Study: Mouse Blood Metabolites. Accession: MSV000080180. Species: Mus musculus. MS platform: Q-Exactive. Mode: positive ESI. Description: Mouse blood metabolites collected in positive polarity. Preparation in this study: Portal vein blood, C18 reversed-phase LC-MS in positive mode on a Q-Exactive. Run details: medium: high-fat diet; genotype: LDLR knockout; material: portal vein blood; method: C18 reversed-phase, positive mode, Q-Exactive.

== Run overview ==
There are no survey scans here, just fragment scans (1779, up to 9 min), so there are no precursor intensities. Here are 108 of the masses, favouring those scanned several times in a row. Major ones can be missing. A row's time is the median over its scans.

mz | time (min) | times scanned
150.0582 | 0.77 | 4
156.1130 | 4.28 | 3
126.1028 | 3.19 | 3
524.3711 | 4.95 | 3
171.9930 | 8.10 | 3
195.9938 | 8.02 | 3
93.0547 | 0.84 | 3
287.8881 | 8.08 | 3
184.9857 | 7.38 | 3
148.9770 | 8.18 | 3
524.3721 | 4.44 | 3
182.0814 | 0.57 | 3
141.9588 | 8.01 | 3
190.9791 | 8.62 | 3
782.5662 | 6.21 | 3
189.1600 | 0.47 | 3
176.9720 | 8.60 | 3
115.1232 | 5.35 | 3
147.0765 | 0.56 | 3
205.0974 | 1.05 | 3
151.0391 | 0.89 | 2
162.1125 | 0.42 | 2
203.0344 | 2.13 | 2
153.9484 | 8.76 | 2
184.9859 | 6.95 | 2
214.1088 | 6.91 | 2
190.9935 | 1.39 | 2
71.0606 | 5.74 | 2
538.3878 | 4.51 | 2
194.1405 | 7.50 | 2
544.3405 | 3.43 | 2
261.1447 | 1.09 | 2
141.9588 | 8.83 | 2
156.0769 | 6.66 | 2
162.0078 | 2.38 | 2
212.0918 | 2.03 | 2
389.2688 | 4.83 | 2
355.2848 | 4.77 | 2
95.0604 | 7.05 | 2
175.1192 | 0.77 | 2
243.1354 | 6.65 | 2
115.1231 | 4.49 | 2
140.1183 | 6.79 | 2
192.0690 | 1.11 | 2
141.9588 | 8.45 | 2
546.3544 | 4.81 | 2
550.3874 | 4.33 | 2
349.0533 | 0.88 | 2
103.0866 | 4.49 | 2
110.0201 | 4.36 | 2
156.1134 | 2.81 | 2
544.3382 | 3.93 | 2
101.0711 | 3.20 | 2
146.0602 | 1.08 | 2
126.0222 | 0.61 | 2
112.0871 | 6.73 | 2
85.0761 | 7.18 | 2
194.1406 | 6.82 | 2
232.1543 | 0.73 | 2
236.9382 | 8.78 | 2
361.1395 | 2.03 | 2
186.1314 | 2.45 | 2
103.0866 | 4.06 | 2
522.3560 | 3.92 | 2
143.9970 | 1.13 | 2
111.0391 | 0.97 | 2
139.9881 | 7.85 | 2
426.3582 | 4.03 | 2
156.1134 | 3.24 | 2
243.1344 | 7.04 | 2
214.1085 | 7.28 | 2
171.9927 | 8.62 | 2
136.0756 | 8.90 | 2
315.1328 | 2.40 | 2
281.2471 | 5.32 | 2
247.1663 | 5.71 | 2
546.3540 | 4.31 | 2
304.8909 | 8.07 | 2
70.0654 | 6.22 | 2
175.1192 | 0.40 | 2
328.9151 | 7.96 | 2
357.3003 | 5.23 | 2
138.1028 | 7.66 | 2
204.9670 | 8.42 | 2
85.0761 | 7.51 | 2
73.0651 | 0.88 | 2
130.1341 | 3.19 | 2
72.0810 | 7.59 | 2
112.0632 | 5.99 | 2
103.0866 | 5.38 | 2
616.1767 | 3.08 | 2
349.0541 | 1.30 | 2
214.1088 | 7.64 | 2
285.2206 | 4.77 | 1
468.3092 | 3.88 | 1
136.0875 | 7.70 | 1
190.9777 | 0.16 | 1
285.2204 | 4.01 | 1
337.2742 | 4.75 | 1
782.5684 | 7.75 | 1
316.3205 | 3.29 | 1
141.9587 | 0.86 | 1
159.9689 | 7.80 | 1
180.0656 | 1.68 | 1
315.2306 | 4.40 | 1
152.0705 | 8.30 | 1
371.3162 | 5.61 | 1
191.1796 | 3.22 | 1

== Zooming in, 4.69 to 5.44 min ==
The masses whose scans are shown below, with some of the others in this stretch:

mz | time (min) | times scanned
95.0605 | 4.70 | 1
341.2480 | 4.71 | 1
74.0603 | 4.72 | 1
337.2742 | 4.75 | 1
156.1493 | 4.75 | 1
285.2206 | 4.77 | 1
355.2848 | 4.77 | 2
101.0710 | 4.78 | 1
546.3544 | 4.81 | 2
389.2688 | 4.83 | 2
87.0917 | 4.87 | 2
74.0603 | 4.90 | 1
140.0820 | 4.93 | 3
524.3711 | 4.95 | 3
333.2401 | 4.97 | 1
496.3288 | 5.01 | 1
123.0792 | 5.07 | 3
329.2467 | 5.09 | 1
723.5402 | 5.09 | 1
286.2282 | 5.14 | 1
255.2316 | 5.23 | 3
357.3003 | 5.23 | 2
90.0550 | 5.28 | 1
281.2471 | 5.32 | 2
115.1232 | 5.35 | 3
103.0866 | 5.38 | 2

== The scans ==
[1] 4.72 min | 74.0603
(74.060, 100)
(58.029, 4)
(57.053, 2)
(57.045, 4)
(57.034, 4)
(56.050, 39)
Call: Ion C3H8NO+, likely [M+H]+ of C3H7NO; structure open. Estimated probability 0.96.
Structure candidates for C3H7NO [M+H]+, most likely first:
Aminoacetone, CC(=O)CN, p=0.42
Acetone oxime, CC(C)=NO, p=0.06
N-Methylacetamide, CNC(C)=O, p=0.03
3-Aminopropanal, NCCC=O, p=0.03
something else, p=0.46
Fragment ions:
56.050 C3H6N+ (H2O lost)
57.034 C3H5O+ (NH3 lost)
58.029 C2H4NO+ (CH4 lost)
74.060 C3H8NO+ precursor

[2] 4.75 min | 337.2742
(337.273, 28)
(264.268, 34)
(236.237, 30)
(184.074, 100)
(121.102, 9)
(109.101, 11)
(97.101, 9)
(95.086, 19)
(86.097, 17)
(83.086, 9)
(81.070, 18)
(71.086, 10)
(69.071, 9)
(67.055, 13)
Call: Fragments with one fitting formula: 121.102 C9H13+, 109.101 C8H13+, 97.101 C7H13+, 95.086 C7H11+, 86.097 C5H12N+, 83.086 C6H11+, 81.070 C6H9+, 71.086 C5H11+, 69.071 C5H9+, 67.055 C5H7+.

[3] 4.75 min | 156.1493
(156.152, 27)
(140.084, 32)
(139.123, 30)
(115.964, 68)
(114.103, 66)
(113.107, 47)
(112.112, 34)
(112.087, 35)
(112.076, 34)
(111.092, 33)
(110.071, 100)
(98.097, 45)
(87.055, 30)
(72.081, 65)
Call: Ion formula probably C8H18N3+. Estimated probability 0.76.
Fragment ions:
72.081 C4H10N+ (C4H8N2 lost)
98.097 C6H12N+ (C2H6N2 lost)
111.092 C6H11N2+ (C2H7N lost)
112.087 C5H10N3+ (C3H8 lost)
112.112 C7H14N+ (CH4N2 lost)
113.107 C6H13N2+ (C2H5N lost)
114.103 C5H12N3+ (C3H6 lost)
139.123 C8H15N2+ (NH3 lost)

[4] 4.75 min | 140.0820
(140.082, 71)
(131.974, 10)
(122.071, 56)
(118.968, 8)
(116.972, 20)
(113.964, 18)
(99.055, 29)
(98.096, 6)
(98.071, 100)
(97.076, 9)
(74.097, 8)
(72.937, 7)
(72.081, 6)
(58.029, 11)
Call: Ion C6H10N3O+, likely [M+H]+ of C6H9N3O; structure open. Estimated probability 0.84.
Fragment ions:
58.029 C2H4NO+ (C4H6N2 lost)
72.081 C4H10N+ (C2N2O lost)
97.076 C5H9N2+ (HNCO lost)
98.071 C4H8N3+ (C2H2O lost)
99.055 C4H7N2O+ (C2H3N lost)
122.071 C6H8N3+ (H2O lost)
140.082 C6H10N3O+ precursor

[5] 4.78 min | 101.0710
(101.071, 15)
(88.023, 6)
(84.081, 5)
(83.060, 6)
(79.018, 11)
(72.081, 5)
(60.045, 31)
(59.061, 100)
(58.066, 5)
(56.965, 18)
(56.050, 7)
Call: Ion formula probably C4H9N2O+. Estimated probability 0.88.
Fragment ions:
56.050 C3H6N+ (CH3NO lost)
58.066 C3H8N+ (HNCO lost)
59.061 C2H7N2+ (C2H2O lost)
60.045 C2H6NO+ (C2H3N lost)
83.060 C4H7N2+ (H2O lost)
101.071 C4H9N2O+ precursor

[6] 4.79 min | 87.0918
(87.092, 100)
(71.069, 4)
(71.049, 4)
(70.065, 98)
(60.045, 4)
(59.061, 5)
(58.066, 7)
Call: Tentatively Piperazine, C1CNCCN1 (C4H10N2, [M+H]+). Estimated probability 0.70.
Structure candidates for C4H10N2 [M+H]+, most likely first:
Piperazine, C1CNCCN1, p=0.70
pyrrolidin-3-amine, NC1CCNC1, p=0.04
something else, p=0.26
Fragment ions:
58.066 C3H8N+ (CH3N lost)
59.061 C2H7N2+ (C2H4 lost)
70.065 C4H8N+ (NH3 lost)
87.092 C4H11N2+ precursor

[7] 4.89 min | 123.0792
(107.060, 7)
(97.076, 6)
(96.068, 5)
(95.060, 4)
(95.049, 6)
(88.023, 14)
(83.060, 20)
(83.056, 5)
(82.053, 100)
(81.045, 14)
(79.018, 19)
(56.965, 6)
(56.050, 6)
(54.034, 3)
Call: Fragments with one fitting formula: 107.060 C6H7N2+, 83.060 C4H7N2+, 81.045 C4H5N2+, 79.018 C5H3O+, 56.050 C3H6N+.

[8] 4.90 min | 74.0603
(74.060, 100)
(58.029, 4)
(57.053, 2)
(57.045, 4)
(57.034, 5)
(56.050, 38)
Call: Ion C3H8NO+, likely [M+H]+ of C3H7NO; structure open. Estimated probability 0.96.
Structure candidates for C3H7NO [M+H]+, most likely first:
Aminoacetone, CC(=O)CN, p=0.42
Acetone oxime, CC(C)=NO, p=0.06
N-Methylacetamide, CNC(C)=O, p=0.03
3-Aminopropanal, NCCC=O, p=0.03
something else, p=0.46
Fragment ions:
56.050 C3H6N+ (H2O lost)
57.034 C3H5O+ (NH3 lost)
58.029 C2H4NO+ (CH4 lost)
74.060 C3H8NO+ precursor

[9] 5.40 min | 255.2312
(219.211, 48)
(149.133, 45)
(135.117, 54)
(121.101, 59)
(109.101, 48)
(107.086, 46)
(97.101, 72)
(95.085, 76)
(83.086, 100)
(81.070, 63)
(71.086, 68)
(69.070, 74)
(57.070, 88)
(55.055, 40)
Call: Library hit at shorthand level: FA 16:1 | C16H30O2 | [M+H]+.
Fragment ions:
55.055 C4H7+
57.070 C4H9+ (C12H22O2 lost)
69.070 C5H9+ (C11H22O2 lost)
71.086 C5H11+ (C11H20O2 lost)
81.070 C6H9+ (C10H22O2 lost)
83.086 C6H11+ (C10H20O2 lost)
95.085 C7H11+ (C9H20O2 lost)
97.101 C7H13+ (C9H18O2 lost)
107.086 C8H11+
109.101 C8H13+ (C8H18O2 lost)
121.101 C9H13+
135.117 C10H15+
219.211 C16H27+ (2 H2O lost)

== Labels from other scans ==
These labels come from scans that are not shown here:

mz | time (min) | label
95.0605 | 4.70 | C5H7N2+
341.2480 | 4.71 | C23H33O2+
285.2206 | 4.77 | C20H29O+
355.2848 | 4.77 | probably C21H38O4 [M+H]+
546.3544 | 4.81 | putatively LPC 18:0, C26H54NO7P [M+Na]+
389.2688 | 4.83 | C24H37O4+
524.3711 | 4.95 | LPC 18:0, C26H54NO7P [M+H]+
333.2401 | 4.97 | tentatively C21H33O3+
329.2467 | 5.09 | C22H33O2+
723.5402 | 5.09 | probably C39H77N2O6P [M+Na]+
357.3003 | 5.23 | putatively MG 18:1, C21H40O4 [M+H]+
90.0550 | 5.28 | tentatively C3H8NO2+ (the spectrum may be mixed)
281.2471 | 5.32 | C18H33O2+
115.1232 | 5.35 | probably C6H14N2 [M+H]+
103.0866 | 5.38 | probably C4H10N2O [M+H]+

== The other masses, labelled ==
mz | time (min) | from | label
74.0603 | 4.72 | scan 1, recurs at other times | probably C3H7NO [M+H]+ (perhaps background, or a peak's tail)
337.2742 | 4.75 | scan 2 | not assigned
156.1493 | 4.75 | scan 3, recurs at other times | tentatively C8H18N3+ (perhaps background, or a peak's tail)
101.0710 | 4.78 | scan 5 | tentatively C4H9N2O+
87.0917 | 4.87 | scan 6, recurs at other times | tentatively Piperazine, C4H10N2 [M+H]+ (perhaps background, or a peak's tail)
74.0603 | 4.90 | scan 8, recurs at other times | probably C3H7NO [M+H]+ (perhaps background, or a peak's tail)
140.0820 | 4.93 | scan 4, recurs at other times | probably C6H9N3O [M+H]+ (perhaps background, or a peak's tail)
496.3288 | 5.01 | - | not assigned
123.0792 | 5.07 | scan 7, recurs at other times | not assigned (perhaps background, or a peak's tail)
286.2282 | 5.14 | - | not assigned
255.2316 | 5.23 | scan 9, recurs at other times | putatively FA 16:1, C16H30O2 [M+H]+ (perhaps background, or a peak's tail)